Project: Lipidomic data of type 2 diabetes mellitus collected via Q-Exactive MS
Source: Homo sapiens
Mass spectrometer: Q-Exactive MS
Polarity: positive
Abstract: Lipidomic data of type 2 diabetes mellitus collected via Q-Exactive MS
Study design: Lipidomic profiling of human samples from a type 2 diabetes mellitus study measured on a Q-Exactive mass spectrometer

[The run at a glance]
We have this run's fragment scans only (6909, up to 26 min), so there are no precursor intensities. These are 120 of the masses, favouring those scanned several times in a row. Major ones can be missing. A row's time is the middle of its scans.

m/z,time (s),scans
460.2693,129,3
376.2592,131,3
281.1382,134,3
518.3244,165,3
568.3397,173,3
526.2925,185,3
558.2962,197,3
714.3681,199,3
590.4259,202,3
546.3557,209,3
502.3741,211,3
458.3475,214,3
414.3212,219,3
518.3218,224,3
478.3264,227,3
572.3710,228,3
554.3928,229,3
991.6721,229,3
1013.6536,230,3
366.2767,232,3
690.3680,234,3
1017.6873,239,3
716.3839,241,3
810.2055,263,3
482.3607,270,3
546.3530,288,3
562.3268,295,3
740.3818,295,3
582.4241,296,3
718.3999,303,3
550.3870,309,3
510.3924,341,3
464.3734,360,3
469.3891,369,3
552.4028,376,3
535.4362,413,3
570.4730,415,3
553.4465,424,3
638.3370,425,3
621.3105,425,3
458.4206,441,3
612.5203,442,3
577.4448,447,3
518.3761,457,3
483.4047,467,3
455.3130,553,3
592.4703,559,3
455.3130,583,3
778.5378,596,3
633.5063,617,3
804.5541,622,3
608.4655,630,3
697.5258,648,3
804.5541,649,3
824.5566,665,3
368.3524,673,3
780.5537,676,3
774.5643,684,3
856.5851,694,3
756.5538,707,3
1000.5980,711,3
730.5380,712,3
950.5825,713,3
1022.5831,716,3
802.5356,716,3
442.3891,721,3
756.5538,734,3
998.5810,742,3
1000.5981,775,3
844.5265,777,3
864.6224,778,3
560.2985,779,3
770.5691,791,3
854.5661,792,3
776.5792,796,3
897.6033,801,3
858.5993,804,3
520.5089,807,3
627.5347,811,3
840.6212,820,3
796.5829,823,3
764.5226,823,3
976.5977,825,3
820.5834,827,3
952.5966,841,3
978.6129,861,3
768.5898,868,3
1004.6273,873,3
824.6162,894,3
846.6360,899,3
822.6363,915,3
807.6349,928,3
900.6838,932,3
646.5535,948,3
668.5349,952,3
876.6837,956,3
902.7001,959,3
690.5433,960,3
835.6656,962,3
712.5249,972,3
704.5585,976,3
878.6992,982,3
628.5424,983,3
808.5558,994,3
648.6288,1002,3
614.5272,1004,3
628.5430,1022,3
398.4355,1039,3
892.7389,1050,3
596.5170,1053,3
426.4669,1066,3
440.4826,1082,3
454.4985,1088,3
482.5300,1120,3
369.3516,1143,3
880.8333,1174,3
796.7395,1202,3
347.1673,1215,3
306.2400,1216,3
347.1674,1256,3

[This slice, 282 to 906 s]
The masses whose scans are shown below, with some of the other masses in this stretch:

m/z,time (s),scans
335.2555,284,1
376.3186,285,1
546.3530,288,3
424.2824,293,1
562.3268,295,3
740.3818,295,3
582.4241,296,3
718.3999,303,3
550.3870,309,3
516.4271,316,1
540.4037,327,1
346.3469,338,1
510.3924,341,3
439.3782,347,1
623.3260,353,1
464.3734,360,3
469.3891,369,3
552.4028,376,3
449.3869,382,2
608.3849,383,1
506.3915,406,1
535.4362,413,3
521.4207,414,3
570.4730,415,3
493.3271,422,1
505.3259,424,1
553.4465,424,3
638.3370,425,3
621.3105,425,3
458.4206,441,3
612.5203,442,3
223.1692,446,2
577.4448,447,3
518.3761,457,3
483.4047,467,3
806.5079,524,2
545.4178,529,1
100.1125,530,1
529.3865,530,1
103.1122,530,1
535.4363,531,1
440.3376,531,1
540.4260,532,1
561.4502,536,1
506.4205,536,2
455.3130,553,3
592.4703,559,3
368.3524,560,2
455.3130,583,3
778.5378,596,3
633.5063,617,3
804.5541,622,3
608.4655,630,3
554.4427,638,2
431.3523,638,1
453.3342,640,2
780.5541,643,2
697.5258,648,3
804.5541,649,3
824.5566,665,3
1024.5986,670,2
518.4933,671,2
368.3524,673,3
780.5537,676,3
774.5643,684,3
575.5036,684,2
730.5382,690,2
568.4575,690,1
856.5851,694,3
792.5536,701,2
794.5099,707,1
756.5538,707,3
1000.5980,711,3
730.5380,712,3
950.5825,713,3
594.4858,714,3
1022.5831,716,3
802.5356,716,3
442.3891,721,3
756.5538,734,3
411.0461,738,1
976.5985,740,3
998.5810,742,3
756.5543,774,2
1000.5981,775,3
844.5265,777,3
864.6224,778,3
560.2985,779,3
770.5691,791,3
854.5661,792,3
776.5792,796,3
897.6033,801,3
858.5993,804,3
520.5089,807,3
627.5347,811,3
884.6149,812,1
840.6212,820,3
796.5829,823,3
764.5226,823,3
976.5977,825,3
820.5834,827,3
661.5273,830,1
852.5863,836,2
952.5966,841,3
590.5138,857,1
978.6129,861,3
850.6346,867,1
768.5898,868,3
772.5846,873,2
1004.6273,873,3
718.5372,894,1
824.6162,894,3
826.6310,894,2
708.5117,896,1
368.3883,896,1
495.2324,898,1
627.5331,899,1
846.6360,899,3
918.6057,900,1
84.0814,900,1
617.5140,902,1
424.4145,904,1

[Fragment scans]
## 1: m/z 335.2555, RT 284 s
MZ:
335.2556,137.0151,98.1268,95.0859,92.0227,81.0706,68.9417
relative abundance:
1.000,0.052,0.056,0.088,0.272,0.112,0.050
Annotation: Ion formula C19H36NaO3+; adduct and structure open. This ion alone may not settle the call.
Fragment ions:
m/z 81.0706 C6H9+
m/z 95.0859 C7H11+
m/z 335.2556 C19H36NaO3+ precursor

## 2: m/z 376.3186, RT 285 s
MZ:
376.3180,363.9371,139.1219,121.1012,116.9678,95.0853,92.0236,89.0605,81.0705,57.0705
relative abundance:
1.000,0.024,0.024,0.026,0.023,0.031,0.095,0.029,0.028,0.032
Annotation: Ion formula C22H43NNaO2+; adduct and structure open. This ion alone may not settle the call.
Fragment ions:
m/z 57.0705 C4H9+
m/z 81.0705 C6H9+
m/z 95.0853 C7H11+
m/z 121.1012 C9H13+
m/z 376.3180 C22H43NNaO2+ precursor

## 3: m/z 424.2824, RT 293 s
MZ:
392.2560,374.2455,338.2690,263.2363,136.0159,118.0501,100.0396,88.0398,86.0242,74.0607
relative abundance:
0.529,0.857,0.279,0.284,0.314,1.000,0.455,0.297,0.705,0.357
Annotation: The ion is best explained as C20H43NO6P+.
Fragment ions:
m/z 74.0607 C3H8NO+
m/z 86.0242 C3H4NO2+
m/z 88.0398 C3H6NO2+
m/z 100.0396 C4H6NO2+
m/z 118.0501 C4H8NO3+
m/z 136.0159 C3H7NO3P+
m/z 338.2690 C20H36NO3+
m/z 374.2455 C19H37NO4P+
m/z 392.2560 C19H39NO5P+ (CH4O lost)

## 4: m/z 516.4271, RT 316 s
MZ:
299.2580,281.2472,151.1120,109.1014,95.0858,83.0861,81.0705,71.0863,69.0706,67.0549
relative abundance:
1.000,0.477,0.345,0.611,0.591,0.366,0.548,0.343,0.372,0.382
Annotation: C29H58NO6+; most likely C29H54O6 as [M+NH4]+. No structure assigned. Class: Fatty Acyls.
Fragment ions:
m/z 67.0549 C5H7+
m/z 69.0706 C5H9+
m/z 71.0863 C5H11+
m/z 81.0705 C6H9+
m/z 83.0861 C6H11+
m/z 95.0858 C7H11+
m/z 109.1014 C8H13+
m/z 151.1120 C10H15O+

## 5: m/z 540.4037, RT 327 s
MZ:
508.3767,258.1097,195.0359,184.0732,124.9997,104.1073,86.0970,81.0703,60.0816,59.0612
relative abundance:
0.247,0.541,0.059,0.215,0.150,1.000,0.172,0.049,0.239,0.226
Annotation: Low-mass fragments fit 104.1073 C5H14NO+, 86.0970 C5H12N+.

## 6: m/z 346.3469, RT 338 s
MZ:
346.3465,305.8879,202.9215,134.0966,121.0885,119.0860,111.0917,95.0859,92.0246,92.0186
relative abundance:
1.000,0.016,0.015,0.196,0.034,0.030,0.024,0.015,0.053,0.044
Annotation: Ion formula C24H44N+; adduct and structure open. A better scan would help confirm this.
Fragment ions:
m/z 95.0859 C7H11+
m/z 119.0860 C9H11+
m/z 121.0885 C8H11N+•
m/z 134.0966 C9H12N+
m/z 346.3465 C24H44N+ precursor

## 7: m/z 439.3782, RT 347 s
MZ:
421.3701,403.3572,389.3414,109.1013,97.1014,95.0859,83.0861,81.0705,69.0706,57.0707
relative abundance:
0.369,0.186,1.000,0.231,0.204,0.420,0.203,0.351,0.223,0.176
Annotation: C27H51O4+; most likely C27H50O4 as [M+H]+. No structure assigned.
Fragment ions:
m/z 57.0707 C4H9+
m/z 69.0706 C5H9+
m/z 81.0705 C6H9+
m/z 83.0861 C6H11+
m/z 95.0859 C7H11+
m/z 97.1014 C7H13+
m/z 109.1013 C8H13+
m/z 389.3414 C26H45O2+
m/z 403.3572 C27H47O2+ (2 H2O lost)
m/z 421.3701 C27H49O3+ (H2O lost)

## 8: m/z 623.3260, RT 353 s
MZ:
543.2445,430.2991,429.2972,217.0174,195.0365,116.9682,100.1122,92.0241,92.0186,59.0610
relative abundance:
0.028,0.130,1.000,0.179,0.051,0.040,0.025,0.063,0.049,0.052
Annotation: Low-mass fragments fit 92.0241 C4H2N3+, 59.0610 C2H7N2+.

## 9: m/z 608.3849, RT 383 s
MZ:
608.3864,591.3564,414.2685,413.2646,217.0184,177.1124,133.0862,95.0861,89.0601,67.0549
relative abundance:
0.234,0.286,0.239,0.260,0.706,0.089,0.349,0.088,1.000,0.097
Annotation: Ion formula C26H58NO14+; adduct and structure open. Class: Organooxygen compounds.
Fragment ions:
m/z 67.0549 C5H7+
m/z 89.0601 C4H9O2+
m/z 95.0861 C7H11+
m/z 133.0862 C6H13O3+
m/z 177.1124 C8H17O4+
m/z 608.3864 C26H58NO14+ precursor

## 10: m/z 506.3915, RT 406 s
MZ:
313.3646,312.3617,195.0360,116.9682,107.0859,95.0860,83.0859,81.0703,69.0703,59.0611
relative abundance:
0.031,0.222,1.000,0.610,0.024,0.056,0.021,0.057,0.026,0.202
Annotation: Low-mass fragments fit 95.0860 C7H11+, 81.0703 C6H9+.

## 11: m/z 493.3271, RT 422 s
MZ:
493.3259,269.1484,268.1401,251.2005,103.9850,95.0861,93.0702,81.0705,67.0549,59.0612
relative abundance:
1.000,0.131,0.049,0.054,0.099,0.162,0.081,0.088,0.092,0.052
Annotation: Best ion formula, uncertain: C27H45N2O6+.
Fragment ions:
m/z 59.0612 C2H7N2+
m/z 67.0549 C5H7+
m/z 81.0705 C6H9+
m/z 93.0702 C7H9+
m/z 95.0861 C7H11+
m/z 251.2005 C16H27O2+
m/z 493.3259 C27H45N2O6+ precursor

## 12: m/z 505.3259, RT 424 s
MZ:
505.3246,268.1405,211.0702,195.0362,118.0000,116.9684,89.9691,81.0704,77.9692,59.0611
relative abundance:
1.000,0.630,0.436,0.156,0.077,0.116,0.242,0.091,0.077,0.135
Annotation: Low-mass fragments fit 81.0704 C6H9+, 59.0611 C2H7N2+.

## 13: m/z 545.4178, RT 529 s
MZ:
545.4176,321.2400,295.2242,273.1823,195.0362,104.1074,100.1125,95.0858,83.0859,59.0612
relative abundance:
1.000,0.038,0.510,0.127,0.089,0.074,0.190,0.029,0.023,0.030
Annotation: Low-mass fragments fit 104.1074 C5H14NO+, 100.1125 C6H14N+, 95.0858 C7H11+.

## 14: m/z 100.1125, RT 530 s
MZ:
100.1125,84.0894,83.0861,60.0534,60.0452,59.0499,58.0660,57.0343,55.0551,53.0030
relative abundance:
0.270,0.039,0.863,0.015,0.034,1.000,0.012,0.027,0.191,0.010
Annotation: Ion formula C6H14N+; adduct and structure open.
Fragment ions:
m/z 55.0551 C4H7+ (C2H7N lost)
m/z 83.0861 C6H11+ (NH3 lost)
m/z 100.1125 C6H14N+ precursor

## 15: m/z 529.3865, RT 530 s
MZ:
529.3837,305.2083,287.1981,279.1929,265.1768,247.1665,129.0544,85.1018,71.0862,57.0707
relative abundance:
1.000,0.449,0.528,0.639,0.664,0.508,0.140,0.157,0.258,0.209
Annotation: Low-mass fragments fit 85.1018 C6H13+, 71.0862 C5H11+.

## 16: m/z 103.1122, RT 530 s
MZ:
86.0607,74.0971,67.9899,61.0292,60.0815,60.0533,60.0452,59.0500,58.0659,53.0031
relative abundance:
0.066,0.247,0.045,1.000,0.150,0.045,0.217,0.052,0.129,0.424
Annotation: Low-mass fragments fit 74.0971 C4H12N+, 60.0815 C3H10N+.

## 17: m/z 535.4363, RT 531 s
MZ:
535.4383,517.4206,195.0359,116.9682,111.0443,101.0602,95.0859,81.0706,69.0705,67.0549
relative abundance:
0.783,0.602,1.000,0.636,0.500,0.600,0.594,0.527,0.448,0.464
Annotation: Low-mass fragments fit 111.0443 C6H7O2+, 101.0602 C5H9O2+, 95.0859 C7H11+, 81.0706 C6H9+, 69.0705 C5H9+, 67.0549 C5H7+.

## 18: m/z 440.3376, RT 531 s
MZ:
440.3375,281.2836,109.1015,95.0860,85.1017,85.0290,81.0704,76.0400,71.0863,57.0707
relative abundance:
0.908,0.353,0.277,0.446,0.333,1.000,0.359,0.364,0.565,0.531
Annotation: Best ion formula, uncertain: C25H46NO5+.
Fragment ions:
m/z 57.0707 C4H9+
m/z 71.0863 C5H11+
m/z 76.0400 C2H6NO2+
m/z 81.0704 C6H9+
m/z 85.0290 C4H5O2+
m/z 85.1017 C6H13+
m/z 95.0860 C7H11+
m/z 109.1015 C8H13+
m/z 440.3375 C25H46NO5+ precursor

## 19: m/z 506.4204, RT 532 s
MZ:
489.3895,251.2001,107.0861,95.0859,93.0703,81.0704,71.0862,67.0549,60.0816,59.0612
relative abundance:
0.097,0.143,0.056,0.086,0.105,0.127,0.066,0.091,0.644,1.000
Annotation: Low-mass fragments fit 107.0861 C8H11+, 95.0859 C7H11+, 93.0703 C7H9+, 81.0704 C6H9+, 71.0862 C5H11+, 67.0549 C5H7+.

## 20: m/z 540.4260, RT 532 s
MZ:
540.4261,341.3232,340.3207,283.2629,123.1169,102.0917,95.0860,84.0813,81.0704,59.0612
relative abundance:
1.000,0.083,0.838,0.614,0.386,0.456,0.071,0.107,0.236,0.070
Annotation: C31H58NO6+; most likely C31H57NO6 as [M+H]+. No structure assigned.

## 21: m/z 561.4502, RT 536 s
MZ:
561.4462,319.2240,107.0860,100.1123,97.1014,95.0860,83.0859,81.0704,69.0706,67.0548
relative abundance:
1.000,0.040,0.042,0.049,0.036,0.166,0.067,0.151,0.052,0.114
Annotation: Low-mass fragments fit 107.0860 C8H11+, 100.1123 C6H14N+, 97.1014 C7H13+, 95.0860 C7H11+, 83.0859 C6H11+, 81.0704 C6H9+, 69.0706 C5H9+, 67.0548 C5H7+.

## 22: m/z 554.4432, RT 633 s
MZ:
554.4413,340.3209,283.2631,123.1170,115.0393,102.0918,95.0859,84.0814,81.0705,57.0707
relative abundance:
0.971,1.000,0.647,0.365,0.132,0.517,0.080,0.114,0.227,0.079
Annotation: Ion formula C32H60NO6+; adduct and structure open. Class: Fatty Acyls.
Fragment ions:
m/z 57.0707 C4H9+
m/z 81.0705 C6H9+
m/z 84.0814 C5H10N+
m/z 95.0859 C7H11+
m/z 102.0918 C5H12NO+
m/z 115.0393 C5H7O3+
m/z 123.1170 C9H15+
m/z 283.2631 C18H35O2+
m/z 340.3209 C21H42NO2+
m/z 554.4413 C32H60NO6+ precursor

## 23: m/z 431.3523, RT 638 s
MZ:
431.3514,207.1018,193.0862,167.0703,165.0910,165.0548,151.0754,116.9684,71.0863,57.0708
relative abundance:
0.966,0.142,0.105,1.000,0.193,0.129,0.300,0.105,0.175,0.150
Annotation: Ion formula C28H47O3+; adduct and structure open.
Fragment ions:
m/z 57.0708 C4H9+
m/z 71.0863 C5H11+
m/z 151.0754 C9H11O2+
m/z 165.0548 C9H9O3+
m/z 165.0910 C10H13O2+
m/z 167.0703 C9H11O3+
m/z 193.0862 C11H13O3+
m/z 207.1018 C12H15O3+
m/z 431.3514 C28H47O3+ precursor

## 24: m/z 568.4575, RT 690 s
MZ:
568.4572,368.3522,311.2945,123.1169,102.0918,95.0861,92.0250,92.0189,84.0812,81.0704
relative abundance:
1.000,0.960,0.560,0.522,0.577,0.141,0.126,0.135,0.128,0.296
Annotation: C33H62NO6+; most likely C33H61NO6 as [M+H]+. No structure assigned. Class: Fatty Acyls.
Possible structures for C33H61NO6 [M+H]+ (probability):
CCCCCCCCCCCCCCCCCC(=O)OCCN1C(C)(C)CC(OC(=O)CCC(=O)O)CC1(C)C (in silico) (22%)
something else (78%)
Fragment ions:
m/z 81.0704 C6H9+
m/z 84.0812 C5H10N+
m/z 92.0250 C6H4O+•
m/z 95.0861 C7H11+
m/z 102.0918 C5H12NO+
m/z 123.1169 C9H15+
m/z 311.2945 C20H39O2+
m/z 368.3522 C23H46NO2+
m/z 568.4572 C33H62NO6+ precursor

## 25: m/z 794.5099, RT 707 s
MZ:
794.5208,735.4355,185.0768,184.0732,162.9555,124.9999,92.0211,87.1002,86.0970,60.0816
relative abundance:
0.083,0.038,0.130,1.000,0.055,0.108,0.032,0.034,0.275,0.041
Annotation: Lipid PC 34:3 (C42H78NO8P, [M+K]+); chains and positions are not fixed. This ion alone may not settle the call.
Fragment ions:
m/z 60.0816 C3H10N+
m/z 86.0970 C5H12N+
m/z 162.9555 C2H5KO4P+
m/z 794.5208 C42H78KNO8P+ precursor

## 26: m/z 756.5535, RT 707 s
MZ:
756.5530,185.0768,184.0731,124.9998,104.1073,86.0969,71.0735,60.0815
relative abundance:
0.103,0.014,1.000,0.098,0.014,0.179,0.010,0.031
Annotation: Appears at about the same time as scan 25, and the two masses fit one molecule, C42H78NO8P, as [M+K]+ there and [M+H]+ here. Level 3: PC 34:3 | C42H78NO8P | [M+H]+.
Fragment ions:
m/z 86.0969 C5H12N+
m/z 124.9998 C2H6O4P+
m/z 184.0731 C5H15NO4P+
m/z 756.5530 C42H79NO8P+ precursor

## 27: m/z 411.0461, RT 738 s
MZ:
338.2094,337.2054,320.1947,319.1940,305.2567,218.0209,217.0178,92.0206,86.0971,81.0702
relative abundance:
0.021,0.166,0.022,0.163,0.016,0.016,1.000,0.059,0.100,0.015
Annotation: Low-mass fragments fit 86.0971 C5H12N+. Tentative formulas, best first: C11H17N4O9P2+, score 0.21.

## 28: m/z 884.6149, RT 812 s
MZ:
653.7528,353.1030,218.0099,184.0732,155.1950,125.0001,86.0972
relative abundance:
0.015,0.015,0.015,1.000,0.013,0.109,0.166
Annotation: Lipid: PC 44:9 (C52H86NO8P, [M+H]+).
Fragment ions:
m/z 86.0972 C5H12N+
m/z 125.0001 C2H6O4P+
m/z 184.0732 C5H15NO4P+

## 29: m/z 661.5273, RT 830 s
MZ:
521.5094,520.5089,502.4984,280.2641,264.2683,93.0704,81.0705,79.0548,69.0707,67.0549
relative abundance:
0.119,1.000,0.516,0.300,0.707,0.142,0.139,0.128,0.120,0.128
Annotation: Ion formula C36H74N2O6P+; adduct and structure open. Class: Organic phosphoric acids and derivatives.
Fragment ions:
m/z 67.0549 C5H7+
m/z 69.0707 C5H9+
m/z 79.0548 C6H7+
m/z 81.0705 C6H9+
m/z 93.0704 C7H9+
m/z 280.2641 C18H34NO+
m/z 502.4984 C34H64NO+
m/z 520.5089 C34H66NO2+

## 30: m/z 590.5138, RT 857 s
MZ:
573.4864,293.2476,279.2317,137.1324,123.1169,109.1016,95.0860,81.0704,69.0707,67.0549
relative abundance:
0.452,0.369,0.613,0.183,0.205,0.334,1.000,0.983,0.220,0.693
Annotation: C37H68NO4+; most likely C37H64O4 as [M+NH4]+. No structure assigned.
Possible structures for C37H64O4 [M+NH4]+ (probability):
octadeca-9,12-dienoyloxymethyl octadeca-9,12-dienoate, CCCCCC=CCC=CCCCCCCCC(=O)OCOC(=O)CCCCCCCC=CCC=CCCCCC (6%)
CCCCCC=CCC=CCCCCCCCC(=O)OC(C=CCC=CCCCCCC)CCCCCCC(=O)O (4%)
something else (90%)
Fragment ions:
m/z 67.0549 C5H7+
m/z 69.0707 C5H9+
m/z 81.0704 C6H9+
m/z 95.0860 C7H11+
m/z 109.1016 C8H13+
m/z 123.1169 C9H15+
m/z 137.1324 C10H17+
m/z 293.2476 C19H33O2+

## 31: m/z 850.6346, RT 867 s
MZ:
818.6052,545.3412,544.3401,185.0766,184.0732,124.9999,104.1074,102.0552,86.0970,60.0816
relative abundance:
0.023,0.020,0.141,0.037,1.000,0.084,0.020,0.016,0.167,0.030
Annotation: Best ion formula, uncertain: C49H89NO8P+. Class: Glycerophospholipids. A better scan would help confirm this.
Fragment ions:
m/z 86.0970 C5H12N+
m/z 124.9999 C2H6O4P+
m/z 184.0732 C5H15NO4P+
m/z 544.3401 C28H51NO7P+

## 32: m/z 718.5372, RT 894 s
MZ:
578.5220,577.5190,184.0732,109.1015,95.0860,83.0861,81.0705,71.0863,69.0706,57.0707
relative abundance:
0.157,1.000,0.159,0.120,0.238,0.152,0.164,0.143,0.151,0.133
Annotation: Ion formula C39H77NO8P+; adduct and structure open.
Fragment ions:
m/z 57.0707 C4H9+
m/z 69.0706 C5H9+
m/z 71.0863 C5H11+
m/z 81.0705 C6H9+
m/z 83.0861 C6H11+
m/z 95.0860 C7H11+
m/z 109.1015 C8H13+
m/z 184.0732 C5H15NO4P+
m/z 577.5190 C37H69O4+

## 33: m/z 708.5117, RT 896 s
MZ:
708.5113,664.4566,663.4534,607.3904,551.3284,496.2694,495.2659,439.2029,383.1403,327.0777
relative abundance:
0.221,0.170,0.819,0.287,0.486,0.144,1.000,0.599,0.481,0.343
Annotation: No annotation.

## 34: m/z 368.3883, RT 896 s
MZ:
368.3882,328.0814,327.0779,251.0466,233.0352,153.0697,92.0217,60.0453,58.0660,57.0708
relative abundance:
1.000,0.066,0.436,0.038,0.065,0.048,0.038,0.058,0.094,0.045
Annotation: Best ion formula, uncertain: C24H50NO+. The call may need more than this one scan.

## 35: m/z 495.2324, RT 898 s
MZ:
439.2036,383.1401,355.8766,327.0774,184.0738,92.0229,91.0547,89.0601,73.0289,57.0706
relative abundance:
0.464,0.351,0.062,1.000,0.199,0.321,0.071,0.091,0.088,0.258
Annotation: Low-mass fragments fit 91.0547 C7H7+, 89.0601 C4H9O2+, 73.0289 C3H5O2+, 57.0706 C4H9+.

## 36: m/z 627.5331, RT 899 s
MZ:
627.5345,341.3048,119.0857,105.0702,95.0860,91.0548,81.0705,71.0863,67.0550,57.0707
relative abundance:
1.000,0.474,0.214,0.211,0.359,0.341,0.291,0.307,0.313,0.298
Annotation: Best ion formula, uncertain: C41H71O4+.
Fragment ions:
m/z 57.0707 C4H9+
m/z 67.0550 C5H7+
m/z 71.0863 C5H11+
m/z 81.0705 C6H9+
m/z 91.0548 C7H7+
m/z 95.0860 C7H11+
m/z 105.0702 C8H9+
m/z 119.0857 C9H11+
m/z 627.5345 C41H71O4+ precursor

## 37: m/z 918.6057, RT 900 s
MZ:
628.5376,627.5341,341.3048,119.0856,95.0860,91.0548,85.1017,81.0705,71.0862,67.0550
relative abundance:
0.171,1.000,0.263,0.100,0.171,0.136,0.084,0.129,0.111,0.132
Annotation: Best ion formula, uncertain: C48H89NO13P+.

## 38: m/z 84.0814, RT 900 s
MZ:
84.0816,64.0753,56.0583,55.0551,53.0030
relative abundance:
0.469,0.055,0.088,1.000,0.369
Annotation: Best ion formula, uncertain: C5H10N+.
Fragment ions:
m/z 55.0551 C4H7+ (CH3N lost)
m/z 84.0816 C5H10N+ precursor

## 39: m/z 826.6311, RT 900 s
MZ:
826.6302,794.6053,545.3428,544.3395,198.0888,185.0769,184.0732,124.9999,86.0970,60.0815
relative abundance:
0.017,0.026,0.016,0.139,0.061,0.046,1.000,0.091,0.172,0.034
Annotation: Best ion formula, uncertain: C47H89NO8P+. Class: Glycerophospholipids.
Fragment ions:
m/z 86.0970 C5H12N+
m/z 124.9999 C2H6O4P+
m/z 184.0732 C5H15NO4P+
m/z 198.0888 C6H17NO4P+
m/z 826.6302 C47H89NO8P+ precursor

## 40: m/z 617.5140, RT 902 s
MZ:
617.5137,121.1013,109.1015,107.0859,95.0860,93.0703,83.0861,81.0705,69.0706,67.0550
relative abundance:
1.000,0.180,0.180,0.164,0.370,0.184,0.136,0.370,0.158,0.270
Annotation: Best ion formula, uncertain: C39H69O5+.
Fragment ions:
m/z 67.0550 C5H7+
m/z 69.0706 C5H9+
m/z 81.0705 C6H9+
m/z 83.0861 C6H11+
m/z 93.0703 C7H9+
m/z 95.0860 C7H11+
m/z 107.0859 C8H11+
m/z 109.1015 C8H13+
m/z 121.1013 C9H13+
m/z 617.5137 C39H69O5+ precursor

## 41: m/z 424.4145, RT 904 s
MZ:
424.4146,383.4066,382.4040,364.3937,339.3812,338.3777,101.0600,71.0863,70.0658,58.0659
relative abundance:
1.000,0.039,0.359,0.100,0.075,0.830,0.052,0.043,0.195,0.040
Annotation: Best ion formula, uncertain: C27H54NO2+.

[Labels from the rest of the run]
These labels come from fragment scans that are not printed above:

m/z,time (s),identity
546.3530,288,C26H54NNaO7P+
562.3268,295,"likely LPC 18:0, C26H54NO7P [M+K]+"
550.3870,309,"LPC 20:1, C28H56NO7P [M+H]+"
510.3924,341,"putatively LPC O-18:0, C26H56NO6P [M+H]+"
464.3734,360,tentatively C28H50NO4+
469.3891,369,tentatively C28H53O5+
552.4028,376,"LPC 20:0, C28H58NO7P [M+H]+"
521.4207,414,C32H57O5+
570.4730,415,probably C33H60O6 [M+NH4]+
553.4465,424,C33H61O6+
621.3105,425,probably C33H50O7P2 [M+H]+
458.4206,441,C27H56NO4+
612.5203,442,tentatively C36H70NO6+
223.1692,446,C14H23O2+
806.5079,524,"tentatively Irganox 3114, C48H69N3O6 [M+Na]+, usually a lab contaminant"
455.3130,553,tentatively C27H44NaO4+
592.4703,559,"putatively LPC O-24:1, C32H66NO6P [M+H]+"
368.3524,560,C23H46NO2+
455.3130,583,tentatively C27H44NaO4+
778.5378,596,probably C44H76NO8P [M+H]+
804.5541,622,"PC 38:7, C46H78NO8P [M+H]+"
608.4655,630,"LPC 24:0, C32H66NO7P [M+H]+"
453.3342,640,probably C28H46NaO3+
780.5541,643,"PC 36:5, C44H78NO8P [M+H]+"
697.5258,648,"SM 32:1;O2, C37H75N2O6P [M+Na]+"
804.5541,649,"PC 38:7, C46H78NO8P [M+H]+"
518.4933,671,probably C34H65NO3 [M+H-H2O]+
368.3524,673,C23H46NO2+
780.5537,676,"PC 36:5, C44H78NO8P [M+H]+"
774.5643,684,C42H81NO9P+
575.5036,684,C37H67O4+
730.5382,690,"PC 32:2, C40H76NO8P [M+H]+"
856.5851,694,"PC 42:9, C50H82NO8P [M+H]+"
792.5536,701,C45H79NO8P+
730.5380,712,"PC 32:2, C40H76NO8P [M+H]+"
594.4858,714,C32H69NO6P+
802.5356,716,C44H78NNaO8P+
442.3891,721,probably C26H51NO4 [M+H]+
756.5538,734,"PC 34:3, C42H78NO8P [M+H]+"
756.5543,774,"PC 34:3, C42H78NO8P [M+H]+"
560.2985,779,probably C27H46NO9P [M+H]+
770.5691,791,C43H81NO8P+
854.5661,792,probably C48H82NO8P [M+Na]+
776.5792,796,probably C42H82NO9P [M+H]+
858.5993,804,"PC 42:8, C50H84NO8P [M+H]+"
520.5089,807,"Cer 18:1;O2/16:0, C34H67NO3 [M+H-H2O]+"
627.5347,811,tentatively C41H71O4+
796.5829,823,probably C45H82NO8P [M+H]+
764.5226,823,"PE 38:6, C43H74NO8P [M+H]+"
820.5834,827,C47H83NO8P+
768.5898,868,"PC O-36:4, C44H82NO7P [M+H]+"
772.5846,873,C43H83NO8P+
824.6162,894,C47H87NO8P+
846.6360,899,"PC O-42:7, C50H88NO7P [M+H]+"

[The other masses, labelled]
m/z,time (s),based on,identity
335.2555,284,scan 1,probably C19H36NaO3+
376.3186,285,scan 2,probably C22H43NNaO2+
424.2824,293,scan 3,C20H43NO6P+
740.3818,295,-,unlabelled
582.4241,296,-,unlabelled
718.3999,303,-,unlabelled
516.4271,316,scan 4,probably C29H54O6 [M+NH4]+
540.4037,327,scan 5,unlabelled
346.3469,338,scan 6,probably C24H44N+
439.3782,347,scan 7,probably C27H50O4 [M+H]+
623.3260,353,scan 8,unlabelled
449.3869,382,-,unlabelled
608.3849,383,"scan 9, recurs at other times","C26H58NO14+ (perhaps background, or a peak's tail)"
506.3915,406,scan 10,unlabelled
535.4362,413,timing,probably [M+H-H2O]+ of the molecule that gives 570.4730 (C33H60O6)
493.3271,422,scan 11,tentatively C27H45N2O6+
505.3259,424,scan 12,unlabelled
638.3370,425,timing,probably [M+NH4]+ of the molecule that gives 621.3105 (C33H50O7P2)
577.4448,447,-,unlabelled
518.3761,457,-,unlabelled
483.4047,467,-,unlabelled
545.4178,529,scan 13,unlabelled
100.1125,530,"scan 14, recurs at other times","C6H14N+ (perhaps background, or a peak's tail)"
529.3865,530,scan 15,unlabelled
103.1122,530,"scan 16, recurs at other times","unlabelled (perhaps background, or a peak's tail)"
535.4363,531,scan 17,unlabelled
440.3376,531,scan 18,tentatively C25H46NO5+
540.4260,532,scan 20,probably C31H57NO6 [M+H]+
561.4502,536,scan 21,unlabelled
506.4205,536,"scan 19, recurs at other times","unlabelled (perhaps background, or a peak's tail)"
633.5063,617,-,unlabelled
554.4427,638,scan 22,C32H60NO6+
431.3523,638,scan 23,C28H47O3+
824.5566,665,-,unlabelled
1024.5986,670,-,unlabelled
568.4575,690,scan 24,probably C33H61NO6 [M+H]+
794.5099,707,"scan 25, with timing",probably [M+K]+ of the molecule that gives 756.5538 (PC 34:3)
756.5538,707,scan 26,"PC 34:3, C42H78NO8P [M+H]+"
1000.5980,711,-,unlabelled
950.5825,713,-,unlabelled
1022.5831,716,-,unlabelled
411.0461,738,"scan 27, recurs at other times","unlabelled (perhaps background, or a peak's tail)"
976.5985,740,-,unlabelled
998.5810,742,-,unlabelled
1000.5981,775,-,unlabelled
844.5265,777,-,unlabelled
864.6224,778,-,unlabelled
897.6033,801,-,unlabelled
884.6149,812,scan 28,"PC 44:9, C52H86NO8P [M+H]+"
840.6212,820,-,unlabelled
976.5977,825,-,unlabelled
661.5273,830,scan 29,C36H74N2O6P+
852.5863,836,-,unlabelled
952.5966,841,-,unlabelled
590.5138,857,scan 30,probably C37H64O4 [M+NH4]+
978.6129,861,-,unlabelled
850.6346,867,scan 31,tentatively C49H89NO8P+
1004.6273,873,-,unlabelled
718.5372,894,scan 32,C39H77NO8P+
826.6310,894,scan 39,tentatively C47H89NO8P+
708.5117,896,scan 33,unlabelled
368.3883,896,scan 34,tentatively C24H50NO+
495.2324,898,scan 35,unlabelled
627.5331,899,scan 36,tentatively C41H71O4+
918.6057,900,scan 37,tentatively C48H89NO13P+
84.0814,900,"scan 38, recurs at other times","tentatively C5H10N+ (perhaps background, or a peak's tail)"
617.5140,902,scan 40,tentatively C39H69O5+
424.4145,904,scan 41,tentatively C27H54NO2+

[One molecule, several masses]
- At 415 s, 2 masses probably come from one molecule, C33H60O6: 570.4730 [M+NH4]+ and 535.4362 [M+H-H2O]+.
- At 425 s, 2 masses probably come from one molecule, C33H50O7P2: 621.3105 [M+H]+ and 638.3370 [M+NH4]+.
- At 707 s, 2 masses probably come from one molecule, PC 34:3 (C42H78NO8P): 756.5538 [M+H]+ and 794.5099 [M+K]+.